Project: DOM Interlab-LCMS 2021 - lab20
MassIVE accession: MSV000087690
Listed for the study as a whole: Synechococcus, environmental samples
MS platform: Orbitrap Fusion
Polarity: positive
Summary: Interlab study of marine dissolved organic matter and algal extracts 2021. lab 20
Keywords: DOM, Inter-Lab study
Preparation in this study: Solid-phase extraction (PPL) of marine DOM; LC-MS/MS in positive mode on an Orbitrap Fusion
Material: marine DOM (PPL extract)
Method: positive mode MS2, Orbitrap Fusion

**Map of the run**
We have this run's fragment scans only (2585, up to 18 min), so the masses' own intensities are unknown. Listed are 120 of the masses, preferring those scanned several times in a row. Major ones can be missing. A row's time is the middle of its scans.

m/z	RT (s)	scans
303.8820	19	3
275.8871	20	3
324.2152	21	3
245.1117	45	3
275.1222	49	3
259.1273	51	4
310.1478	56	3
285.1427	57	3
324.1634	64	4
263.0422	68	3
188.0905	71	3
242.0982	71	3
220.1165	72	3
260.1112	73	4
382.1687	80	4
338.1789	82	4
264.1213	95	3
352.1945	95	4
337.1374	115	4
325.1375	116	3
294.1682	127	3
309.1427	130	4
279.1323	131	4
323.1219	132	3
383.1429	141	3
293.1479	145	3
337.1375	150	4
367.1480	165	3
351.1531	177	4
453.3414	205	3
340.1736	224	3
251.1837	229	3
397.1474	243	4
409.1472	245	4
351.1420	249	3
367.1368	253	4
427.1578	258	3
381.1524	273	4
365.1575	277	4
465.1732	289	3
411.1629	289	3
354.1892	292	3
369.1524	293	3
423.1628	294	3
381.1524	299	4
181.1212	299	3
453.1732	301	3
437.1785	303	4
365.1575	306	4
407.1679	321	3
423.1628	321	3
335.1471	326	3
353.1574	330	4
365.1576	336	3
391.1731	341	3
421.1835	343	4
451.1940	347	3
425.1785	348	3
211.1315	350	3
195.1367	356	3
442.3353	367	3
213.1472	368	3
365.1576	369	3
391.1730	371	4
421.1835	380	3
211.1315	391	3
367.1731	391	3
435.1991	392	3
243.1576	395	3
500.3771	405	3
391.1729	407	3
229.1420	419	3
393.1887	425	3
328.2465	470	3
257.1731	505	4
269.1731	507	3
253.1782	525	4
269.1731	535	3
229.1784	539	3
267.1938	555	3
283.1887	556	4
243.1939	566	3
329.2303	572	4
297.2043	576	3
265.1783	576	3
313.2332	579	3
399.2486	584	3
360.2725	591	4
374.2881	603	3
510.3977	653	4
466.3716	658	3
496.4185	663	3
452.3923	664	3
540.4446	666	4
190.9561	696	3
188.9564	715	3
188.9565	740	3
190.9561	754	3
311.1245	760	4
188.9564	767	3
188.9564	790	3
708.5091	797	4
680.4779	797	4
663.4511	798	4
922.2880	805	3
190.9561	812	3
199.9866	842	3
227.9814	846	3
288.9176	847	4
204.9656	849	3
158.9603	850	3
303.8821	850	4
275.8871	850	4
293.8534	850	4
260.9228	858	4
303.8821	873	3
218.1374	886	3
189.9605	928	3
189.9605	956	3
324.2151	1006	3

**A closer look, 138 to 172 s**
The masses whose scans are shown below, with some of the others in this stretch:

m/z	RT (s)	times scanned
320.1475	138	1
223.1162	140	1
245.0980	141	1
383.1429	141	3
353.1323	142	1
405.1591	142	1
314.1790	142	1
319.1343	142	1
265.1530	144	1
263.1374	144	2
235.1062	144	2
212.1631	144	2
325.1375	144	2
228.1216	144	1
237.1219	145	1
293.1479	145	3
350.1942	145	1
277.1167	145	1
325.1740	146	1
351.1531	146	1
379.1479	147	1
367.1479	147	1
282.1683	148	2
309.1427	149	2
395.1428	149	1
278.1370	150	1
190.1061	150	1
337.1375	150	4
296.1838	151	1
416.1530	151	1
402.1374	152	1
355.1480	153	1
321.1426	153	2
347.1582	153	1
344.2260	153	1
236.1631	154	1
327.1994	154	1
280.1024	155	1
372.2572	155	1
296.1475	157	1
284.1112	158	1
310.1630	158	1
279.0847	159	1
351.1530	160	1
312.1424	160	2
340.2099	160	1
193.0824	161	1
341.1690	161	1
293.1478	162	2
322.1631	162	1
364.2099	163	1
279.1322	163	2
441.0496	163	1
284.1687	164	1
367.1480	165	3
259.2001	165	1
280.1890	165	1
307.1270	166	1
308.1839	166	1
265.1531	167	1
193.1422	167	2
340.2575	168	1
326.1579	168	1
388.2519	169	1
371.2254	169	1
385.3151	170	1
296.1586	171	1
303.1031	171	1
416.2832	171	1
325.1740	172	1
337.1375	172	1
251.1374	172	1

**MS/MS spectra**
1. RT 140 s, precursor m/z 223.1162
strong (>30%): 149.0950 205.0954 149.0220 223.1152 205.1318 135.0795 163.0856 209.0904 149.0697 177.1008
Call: No formula scored well. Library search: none.

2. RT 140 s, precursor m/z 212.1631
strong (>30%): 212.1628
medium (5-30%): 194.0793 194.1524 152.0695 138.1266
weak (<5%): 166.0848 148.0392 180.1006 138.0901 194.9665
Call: Ion formula probably C12H22NO2+.

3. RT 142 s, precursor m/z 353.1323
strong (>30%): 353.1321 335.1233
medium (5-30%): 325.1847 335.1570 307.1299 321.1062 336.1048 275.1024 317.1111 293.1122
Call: Ion formula probably C16H21N2O7+. This scan alone may not settle the call.

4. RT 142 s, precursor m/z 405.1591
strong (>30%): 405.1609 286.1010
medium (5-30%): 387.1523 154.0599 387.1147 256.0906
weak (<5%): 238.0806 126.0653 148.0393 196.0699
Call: Fragments with one fitting formula: 154.0599 C6H8N3O2+, 126.0653 C5H8N3O+. Candidate ion formulas, none certain: C15H25N4O9+ 0.50. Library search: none.

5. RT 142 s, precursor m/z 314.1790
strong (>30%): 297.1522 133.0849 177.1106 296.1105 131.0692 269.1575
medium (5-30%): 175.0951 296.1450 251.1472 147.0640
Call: Neutral losses: NH3 to 297.1522, CH3NO to 269.1575. Candidate ion formulas, none certain: C12H28NO8+ 0.68. If right, neutral C12H24O8, [M+NH4]+. If C12H28NO8+: fragment formulas: 297.1522 C12H25O8+, 269.1575 C11H25O7+, 251.1472 C11H23O6+, 177.1106 C8H17O4+, 147.0640 C6H11O4+, 133.0849 C6H13O3+, 131.0692 C6H11O3+. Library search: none.

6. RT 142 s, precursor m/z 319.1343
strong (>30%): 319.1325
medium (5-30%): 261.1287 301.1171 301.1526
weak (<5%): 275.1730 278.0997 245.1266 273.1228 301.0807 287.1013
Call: Probably not a sample metabolite as such: calcium adduct ion, CaC12H27N2O3S+.

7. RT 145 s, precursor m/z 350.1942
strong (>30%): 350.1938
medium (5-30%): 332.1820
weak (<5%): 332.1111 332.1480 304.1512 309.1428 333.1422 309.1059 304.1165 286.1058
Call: Likely formula C19H27NO5 ([M+H]+, ion C19H28NO5+).

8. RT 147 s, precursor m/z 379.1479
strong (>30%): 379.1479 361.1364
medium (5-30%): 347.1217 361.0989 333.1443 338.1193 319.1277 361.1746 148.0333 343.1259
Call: Neutral losses: H2O to 361.1364, CH4O to 347.1217, 2 H2O to 343.1259, C2H4O2 to 319.1277. No formula scored well. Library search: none.

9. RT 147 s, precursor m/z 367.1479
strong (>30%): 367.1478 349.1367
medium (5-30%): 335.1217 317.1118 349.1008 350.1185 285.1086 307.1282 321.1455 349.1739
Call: Ion formula probably C17H23N2O7+.
Peaks: 367.1478 precursor; 349.1367 C17H21N2O6+ loss of H2O; 335.1217 C16H19N2O6+ loss of CH4O

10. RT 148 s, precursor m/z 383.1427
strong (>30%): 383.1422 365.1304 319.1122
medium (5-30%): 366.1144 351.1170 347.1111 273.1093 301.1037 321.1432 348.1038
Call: Likely formula C17H22N2O8 ([M+H]+, ion C17H23N2O8+). This scan alone may not settle the call.
Peaks: 383.1422 precursor; 366.1144 C17H20NO8+ loss of NH3; 365.1304 C17H21N2O7+ loss of H2O; 351.1170 C16H19N2O7+ loss of CH4O; 273.1093 C16H17O4+ loss of CH6N2O4

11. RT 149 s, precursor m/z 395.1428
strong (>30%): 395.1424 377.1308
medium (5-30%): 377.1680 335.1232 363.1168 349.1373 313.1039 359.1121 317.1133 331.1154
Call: Ion formula probably C18H23N2O8+. This scan alone may not settle the call.
Peaks: 395.1424 precursor; 377.1308 C18H21N2O7+ loss of H2O; 363.1168 C17H19N2O7+ loss of CH4O; 349.1373 C17H21N2O6+ loss of CH2O2

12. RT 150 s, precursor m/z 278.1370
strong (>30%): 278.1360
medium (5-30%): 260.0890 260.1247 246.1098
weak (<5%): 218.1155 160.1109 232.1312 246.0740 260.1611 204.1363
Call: Ion formula C15H20NO4+; adduct and structure open.
Peaks: 278.1360 precursor; 246.1098 C14H16NO3+ loss of CH4O; 232.1312 C14H18NO2+ loss of CH2O2; 218.1155 C13H16NO2+ loss of C2H4O2; 204.1363 C13H18NO+ loss of C2H2O3; 160.1109 C11H14N+ loss of C4H6O4

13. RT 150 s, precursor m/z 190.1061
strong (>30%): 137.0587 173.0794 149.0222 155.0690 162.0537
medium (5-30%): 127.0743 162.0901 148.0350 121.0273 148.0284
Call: Ion formula probably C8H16NO4+. This spectrum alone may not be enough to confirm it.
Peaks: 173.0794 C8H13O4+ loss of NH3; 155.0690 C8H11O3+ loss of H2O + NH3; 137.0587 C8H9O2+ loss of 2 H2O + NH3; 127.0743 C7H11O2+ loss of CH5NO2

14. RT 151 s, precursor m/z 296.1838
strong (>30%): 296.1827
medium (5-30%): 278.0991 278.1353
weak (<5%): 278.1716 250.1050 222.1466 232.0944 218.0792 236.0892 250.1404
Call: No formula scored well. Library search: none.

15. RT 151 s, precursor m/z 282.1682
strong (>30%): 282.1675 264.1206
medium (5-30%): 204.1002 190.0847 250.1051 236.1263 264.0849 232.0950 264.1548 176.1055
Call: Likely formula C15H23NO4 ([M+H]+, ion C15H24NO4+).

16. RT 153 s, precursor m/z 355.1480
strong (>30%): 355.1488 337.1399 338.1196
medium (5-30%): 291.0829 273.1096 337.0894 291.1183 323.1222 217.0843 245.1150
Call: Ion formula probably C16H23N2O7+. This ion alone may not settle the call.
Peaks: 355.1488 precursor; 323.1222 C15H19N2O6+ loss of CH4O; 245.1150 C15H17O3+ loss of CH6N2O4; 217.0843 C13H13O3+ loss of C3H10N2O4

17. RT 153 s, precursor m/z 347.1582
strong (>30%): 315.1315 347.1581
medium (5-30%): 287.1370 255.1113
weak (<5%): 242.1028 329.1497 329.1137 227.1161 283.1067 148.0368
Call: [M+H]+ of C18H22N2O5; a weak lead is COc1cc(-c2nc3c(n2O)C(=O)CC(C)(C)C3)cc(OC)c1OC or something close to it.
Peaks: 347.1581 precursor; 315.1315 C17H19N2O4+ loss of CH4O; 287.1370 C16H19N2O3+ loss of C2H4O2; 255.1113 C15H15N2O2+ loss of C3H8O3

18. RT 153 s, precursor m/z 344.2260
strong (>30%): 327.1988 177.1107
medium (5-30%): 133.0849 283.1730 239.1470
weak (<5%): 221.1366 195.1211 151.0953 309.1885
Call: [M+NH4]+ of C14H30O8: heptaethylene glycol, OCCOCCOCCOCCOCCOCCOCCO. Class: Organooxygen compounds.
Peaks: 327.1988 C14H31O8+ loss of NH3; 283.1730 C12H27O7+ from *OCCOCCOCCOCCOCCOCCO; 239.1470 C10H23O6+ from *OCCOCCOCCOCCOCCO; 177.1107 C8H17O4+ from *CCOCCOCCOCCO; 133.0849 C6H13O3+ from *CCOCCOCCO
Chance of each structure for C14H30O8 [M+NH4]+: heptaethylene glycol, OCCOCCOCCOCCOCCOCCOCCO 94%; none of these 6%

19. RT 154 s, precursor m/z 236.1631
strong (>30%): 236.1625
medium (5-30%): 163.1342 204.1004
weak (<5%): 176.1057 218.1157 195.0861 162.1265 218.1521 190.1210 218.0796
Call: Likely formula C14H21NO2 ([M+H]+, ion C14H22NO2+).
Peaks: 236.1625 precursor; 218.1521 C14H20NO+ loss of H2O; 190.1210 C12H16NO+ loss of C2H6O; 176.1057 C11H14NO+ loss of C3H8O; 163.1342 C11H17N+•; 162.1265 C11H16N+ loss of C3H6O2

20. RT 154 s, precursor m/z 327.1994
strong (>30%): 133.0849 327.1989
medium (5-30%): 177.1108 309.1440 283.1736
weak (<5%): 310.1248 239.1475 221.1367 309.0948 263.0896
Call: Elutes with scan 18, and the two masses fit one molecule, C14H30O8, as [M+NH4]+ there and [M+H]+ here. [M+H]+ of C14H30O8; best candidate, uncertain: heptaethylene glycol, OCCOCCOCCOCCOCCOCCOCCO. Class: Organooxygen compounds.
Peaks: 327.1989 precursor; 283.1736 C12H27O7+ loss of C2H4O; 239.1475 C10H23O6+ loss of C4H8O2; 177.1108 C8H17O4+ loss of C6H14O4; 133.0849 C6H13O3+ loss of C8H18O5
Chance of each structure for C14H30O8 [M+H]+: heptaethylene glycol, OCCOCCOCCOCCOCCOCCOCCO 62%; none of these 38%

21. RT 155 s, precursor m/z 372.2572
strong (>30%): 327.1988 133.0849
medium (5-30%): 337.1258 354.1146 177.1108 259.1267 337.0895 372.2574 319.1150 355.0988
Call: Neutral losses: C2H7N to 327.1988. Fragments with one fitting formula: 133.0849 C6H13O3+. No formula scored well. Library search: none.

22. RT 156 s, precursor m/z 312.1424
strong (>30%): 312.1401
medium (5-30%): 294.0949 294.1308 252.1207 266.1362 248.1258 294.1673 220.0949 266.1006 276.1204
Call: Likely formula C15H21NO6 ([M+H]+, ion C15H22NO6+). This scan alone may not settle the call.
Peaks: 312.1401 precursor; 294.1308 C15H20NO5+ loss of H2O; 276.1204 C15H18NO4+ loss of 2 H2O; 266.1362 C14H20NO4+ loss of CH2O2; 266.1006 C13H16NO5+ loss of C2H6O; 252.1207 C13H18NO4+ loss of C2H4O2; 248.1258 C14H18NO3+ loss of CH2O2 + H2O; 220.0949 C12H14NO3+ loss of C3H8O3

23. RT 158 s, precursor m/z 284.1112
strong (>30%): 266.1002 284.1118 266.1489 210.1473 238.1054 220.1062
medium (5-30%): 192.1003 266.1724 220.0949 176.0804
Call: Likely formula C13H17NO6 ([M+H]+, ion C13H18NO6+).
Peaks: 284.1118 precursor; 266.1002 C13H16NO5+ loss of H2O; 238.1054 C12H16NO4+ loss of CH2O2; 220.0949 C12H14NO3+ loss of CH2O2 + H2O; 192.1003 C11H14NO2+ loss of C2H4O4

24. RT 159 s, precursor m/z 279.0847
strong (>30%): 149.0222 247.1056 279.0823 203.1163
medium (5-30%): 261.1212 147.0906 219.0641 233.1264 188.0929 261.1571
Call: Ion formula probably C14H15O6+. This spectrum alone may not be enough to confirm it.

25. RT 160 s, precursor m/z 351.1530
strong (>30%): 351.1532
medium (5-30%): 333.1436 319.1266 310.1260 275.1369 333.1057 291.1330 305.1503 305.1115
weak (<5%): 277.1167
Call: Ion formula C17H23N2O6+; adduct and structure open. This scan alone may not settle the call.
Peaks: 351.1532 precursor; 319.1266 C16H19N2O5+ loss of CH4O; 310.1260 C15H20NO6+ loss of C2H3N; 305.1115 C15H17N2O5+ loss of C2H6O; 277.1167 C14H17N2O4+ loss of C3H6O2; 275.1369 C15H19N2O3+ loss of C2H4O3

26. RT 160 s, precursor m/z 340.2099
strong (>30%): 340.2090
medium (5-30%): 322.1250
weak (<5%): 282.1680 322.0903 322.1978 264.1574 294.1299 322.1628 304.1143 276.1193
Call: Ion formula probably C18H30NO5+.

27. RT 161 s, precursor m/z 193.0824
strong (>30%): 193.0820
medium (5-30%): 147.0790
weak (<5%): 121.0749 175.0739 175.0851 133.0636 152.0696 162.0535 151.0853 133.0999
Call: Ion formula probably C9H14NaO3+. This spectrum alone may not be enough to confirm it.

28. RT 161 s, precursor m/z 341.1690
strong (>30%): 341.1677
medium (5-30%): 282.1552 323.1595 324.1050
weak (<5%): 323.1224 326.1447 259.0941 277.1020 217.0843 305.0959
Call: Ion formula probably C16H25N2O6+.
Peaks: 341.1677 precursor; 326.1447 C15H22N2O6+•; 282.1552 C14H22N2O4+•; 259.0941 C15H15O4+; 217.0843 C13H13O3+

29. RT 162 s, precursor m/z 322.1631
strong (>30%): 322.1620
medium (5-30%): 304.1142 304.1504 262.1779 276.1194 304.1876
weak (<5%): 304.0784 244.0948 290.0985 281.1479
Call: No formula scored well. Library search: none.

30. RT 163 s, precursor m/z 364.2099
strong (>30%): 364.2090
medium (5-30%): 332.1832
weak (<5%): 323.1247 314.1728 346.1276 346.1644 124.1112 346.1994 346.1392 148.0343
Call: Likely formula C20H29NO5 ([M+H]+, ion C20H30NO5+).
Peaks: 364.2090 precursor; 346.1994 C20H28NO4+ loss of H2O; 332.1832 C19H26NO4+ loss of CH4O; 314.1728 C19H24NO3+; 124.1112 C8H14N+

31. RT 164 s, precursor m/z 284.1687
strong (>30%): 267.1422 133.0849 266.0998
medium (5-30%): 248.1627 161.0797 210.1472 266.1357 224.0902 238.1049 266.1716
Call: Likely formula C11H22O7 ([M+NH4]+, ion C11H26NO7+).

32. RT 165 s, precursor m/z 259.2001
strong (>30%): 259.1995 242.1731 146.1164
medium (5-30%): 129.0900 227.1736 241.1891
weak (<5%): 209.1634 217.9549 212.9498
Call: Likely formula C13H26N2O3 ([M+H]+, ion C13H27N2O3+). Class: Fatty Acyls.
Peaks: 259.1995 precursor; 242.1731 C13H24NO3+ loss of NH3; 241.1891 C13H25N2O2+ loss of H2O; 227.1736 C12H23N2O2+ loss of CH4O; 146.1164 C7H16NO2+ loss of C6H11NO; 129.0900 C7H13O2+ loss of C6H14N2O
Chance of each structure for C13H26N2O3 [M+H]+: methyl 6-(6-aminohexanoylamino)hexanoate, COC(=O)CCCCCNC(=O)CCCCCN (in silico) 21%; none of these 79%

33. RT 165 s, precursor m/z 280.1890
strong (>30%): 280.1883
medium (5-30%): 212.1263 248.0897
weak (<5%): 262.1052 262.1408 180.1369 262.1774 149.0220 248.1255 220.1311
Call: Ion formula probably C16H26NO3+.

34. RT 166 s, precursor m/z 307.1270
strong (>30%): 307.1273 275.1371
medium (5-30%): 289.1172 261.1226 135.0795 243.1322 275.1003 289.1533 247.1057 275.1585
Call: Ion formula C15H19N2O5+; adduct and structure open.
Peaks: 307.1273 precursor; 275.1003 C14H15N2O4+ loss of CH4O; 247.1057 C13H15N2O3+ loss of C2H4O2; 135.0795 C9H11O+ loss of C6H8N2O4

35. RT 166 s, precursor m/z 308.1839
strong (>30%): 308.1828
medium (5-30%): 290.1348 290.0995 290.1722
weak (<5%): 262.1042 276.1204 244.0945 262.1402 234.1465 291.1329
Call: Ion formula probably C17H26NO4+. This spectrum alone may not be enough to confirm it.

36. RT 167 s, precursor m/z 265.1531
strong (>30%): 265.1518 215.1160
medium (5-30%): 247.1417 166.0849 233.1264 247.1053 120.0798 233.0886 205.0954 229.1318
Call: Ion formula C14H21N2O3+; adduct and structure open.
Peaks: 265.1518 precursor; 247.1417 C14H19N2O2+ loss of H2O; 233.1264 C13H17N2O2+ loss of CH4O; 229.1318 C14H17N2O+ loss of 2 H2O; 215.1160 C13H15N2O+; 205.0954 C11H13N2O2+ loss of C3H8O; 166.0849 C9H12NO2+ loss of C5H9NO; 120.0798 C8H10N+ loss of C6H11NO3

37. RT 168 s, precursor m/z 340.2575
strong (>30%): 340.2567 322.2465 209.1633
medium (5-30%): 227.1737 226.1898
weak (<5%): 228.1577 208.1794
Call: Ion formula C18H34N3O3+; adduct and structure open. Class: Lactams.
Peaks: 340.2567 precursor; 322.2465 C18H32N3O2+ loss of H2O; 227.1737 C12H23N2O2+ loss of C6H11NO; 226.1898 C12H24N3O+ loss of C6H10O2; 209.1633 C12H21N2O+ loss of C6H13NO2

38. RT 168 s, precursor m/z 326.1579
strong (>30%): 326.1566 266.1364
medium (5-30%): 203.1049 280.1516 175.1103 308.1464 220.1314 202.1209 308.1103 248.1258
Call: Ion formula probably C16H24NO6+. This scan alone may not settle the call.
Peaks: 326.1566 precursor; 308.1464 C16H22NO5+ loss of H2O; 280.1516 C15H22NO4+ loss of CH2O2; 266.1364 C14H20NO4+ loss of C2H4O2; 248.1258 C14H18NO3+ loss of C2H6O3; 220.1314 C13H18NO2+ loss of C3H6O4; 203.1049 C13H15O2+ loss of C3H9NO4; 202.1209 C13H16NO+ loss of C3H8O5; 175.1103 C12H15O+ loss of C4H9NO5

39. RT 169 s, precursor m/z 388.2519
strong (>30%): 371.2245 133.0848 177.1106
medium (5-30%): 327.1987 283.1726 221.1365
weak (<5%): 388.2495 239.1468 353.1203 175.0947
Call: [M+NH4]+ of C16H34O9, probably Octaethylene glycol, OCCOCCOCCOCCOCCOCCOCCOCCO. Class: Organooxygen compounds.
Peaks: 388.2495 precursor; 371.2245 C16H35O9+ loss of NH3; 327.1987 C14H31O8+ from *OCCOCCOCCOCCOCCOCCOCCO; 283.1726 C12H27O7+ from *OCCOCCOCCOCCOCCOCCO; 177.1106 C8H17O4+ from *CCOCCOCCOCCO; 133.0848 C6H13O3+ from *CCOCCOCCO
Chance of each structure for C16H34O9 [M+NH4]+: Octaethylene glycol, OCCOCCOCCOCCOCCOCCOCCOCCO 86%; none of these 14%

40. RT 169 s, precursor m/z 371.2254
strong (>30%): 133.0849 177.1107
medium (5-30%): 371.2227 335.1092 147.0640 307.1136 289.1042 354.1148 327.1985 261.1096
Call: Comes out with scan 39, and together they fit one molecule, C16H34O9, as [M+NH4]+ there and [M+H]+ here. [M+H]+ of C16H34O9; best candidate, uncertain: Octaethylene glycol, OCCOCCOCCOCCOCCOCCOCCOCCO.
Peaks: 371.2227 precursor; 327.1985 C14H31O8+ loss of C2H4O; 177.1107 C8H17O4+ loss of C8H18O5; 147.0640 C6H11O4+; 133.0849 C6H13O3+
Chance of each structure for C16H34O9 [M+H]+: Octaethylene glycol, OCCOCCOCCOCCOCCOCCOCCOCCO 53%; none of these 47%

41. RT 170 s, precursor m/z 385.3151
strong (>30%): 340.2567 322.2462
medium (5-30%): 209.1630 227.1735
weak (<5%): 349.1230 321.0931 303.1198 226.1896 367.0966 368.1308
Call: Neutral losses: C2H7N to 340.2567. Candidate ion formulas, none certain: C20H41N4O3+ 0.34. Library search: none.

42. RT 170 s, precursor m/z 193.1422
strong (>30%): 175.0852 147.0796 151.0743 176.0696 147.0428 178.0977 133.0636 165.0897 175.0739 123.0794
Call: No formula scored well. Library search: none.

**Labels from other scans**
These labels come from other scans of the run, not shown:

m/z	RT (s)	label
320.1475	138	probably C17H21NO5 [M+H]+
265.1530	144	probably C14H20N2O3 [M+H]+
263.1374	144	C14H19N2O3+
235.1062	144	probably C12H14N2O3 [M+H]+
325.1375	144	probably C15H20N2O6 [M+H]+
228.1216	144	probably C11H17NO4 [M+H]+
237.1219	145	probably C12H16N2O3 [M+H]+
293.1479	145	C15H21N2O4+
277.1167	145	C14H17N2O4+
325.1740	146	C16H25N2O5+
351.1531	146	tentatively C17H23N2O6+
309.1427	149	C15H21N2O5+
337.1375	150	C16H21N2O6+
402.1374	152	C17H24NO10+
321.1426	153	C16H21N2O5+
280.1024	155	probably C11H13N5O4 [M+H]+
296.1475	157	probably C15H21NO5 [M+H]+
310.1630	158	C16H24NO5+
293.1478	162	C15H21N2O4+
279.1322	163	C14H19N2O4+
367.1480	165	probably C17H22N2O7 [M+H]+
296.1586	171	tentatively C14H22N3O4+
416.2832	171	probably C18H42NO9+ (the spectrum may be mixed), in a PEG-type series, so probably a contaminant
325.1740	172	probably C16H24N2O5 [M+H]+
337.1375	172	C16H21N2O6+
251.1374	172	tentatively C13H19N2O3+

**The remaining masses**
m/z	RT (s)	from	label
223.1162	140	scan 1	unassigned
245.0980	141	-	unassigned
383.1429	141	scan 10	probably C17H22N2O8 [M+H]+
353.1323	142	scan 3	tentatively C16H21N2O7+
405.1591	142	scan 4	unassigned
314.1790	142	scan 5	unassigned
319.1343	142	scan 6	probably a calcium adduct ion
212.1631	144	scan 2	tentatively C12H22NO2+
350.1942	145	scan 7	probably C19H27NO5 [M+H]+
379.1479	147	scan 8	unassigned
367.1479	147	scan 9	tentatively C17H23N2O7+
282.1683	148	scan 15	probably C15H23NO4 [M+H]+
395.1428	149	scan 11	tentatively C18H23N2O8+
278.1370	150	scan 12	C15H20NO4+
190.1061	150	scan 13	tentatively C8H16NO4+
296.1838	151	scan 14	unassigned
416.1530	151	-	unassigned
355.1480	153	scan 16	tentatively C16H23N2O7+
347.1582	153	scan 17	tentatively COc1cc(-c2nc3c(n2O)C(=O)CC(C)(C)C3)cc(OC)c1OC or an isomer, C18H22N2O5 [M+H]+
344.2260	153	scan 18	heptaethylene glycol, C14H30O8 [M+NH4]+, usually a lab contaminant
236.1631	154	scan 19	probably C14H21NO2 [M+H]+
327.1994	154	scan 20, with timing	probably [M+H]+ of the molecule that gives 344.2260 (heptaethylene glycol), usually a lab contaminant
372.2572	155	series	probably an ethoxylated polymer, one of a series 44.026 Da apart in neutral mass
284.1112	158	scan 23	probably C13H17NO6 [M+H]+
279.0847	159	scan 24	tentatively C14H15O6+
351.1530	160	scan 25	probably C17H23N2O6+
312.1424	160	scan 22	probably C15H21NO6 [M+H]+
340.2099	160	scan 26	tentatively C18H30NO5+
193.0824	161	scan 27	tentatively C9H14NaO3+
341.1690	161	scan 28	tentatively C16H25N2O6+
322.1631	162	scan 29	unassigned
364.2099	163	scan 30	probably C20H29NO5 [M+H]+
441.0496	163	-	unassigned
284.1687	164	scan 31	probably C11H22O7 [M+NH4]+, in a PEG-type series, so probably a contaminant
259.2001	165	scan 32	probably C13H26N2O3 [M+H]+
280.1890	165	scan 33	tentatively C16H26NO3+
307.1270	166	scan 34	C15H19N2O5+
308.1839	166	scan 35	tentatively C17H26NO4+
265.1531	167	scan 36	C14H21N2O3+
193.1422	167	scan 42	unassigned
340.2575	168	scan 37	C18H34N3O3+
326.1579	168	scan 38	tentatively C16H24NO6+
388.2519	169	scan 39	likely Octaethylene glycol, C16H34O9 [M+NH4]+, usually a lab contaminant
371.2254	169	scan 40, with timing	probably [M+H]+ of the molecule that gives 388.2519 (likely Octaethylene glycol), usually a lab contaminant
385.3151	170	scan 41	unassigned
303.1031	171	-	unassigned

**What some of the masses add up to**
- At 153 s, 2 masses probably come from one molecule, heptaethylene glycol (C14H30O8), usually a lab contaminant: 344.2260 [M+NH4]+ and 327.1994 [M+H]+.
- At 169 s, 2 masses probably come from one molecule, likely Octaethylene glycol (C16H34O9), usually a lab contaminant: 388.2519 [M+NH4]+ and 371.2254 [M+H]+.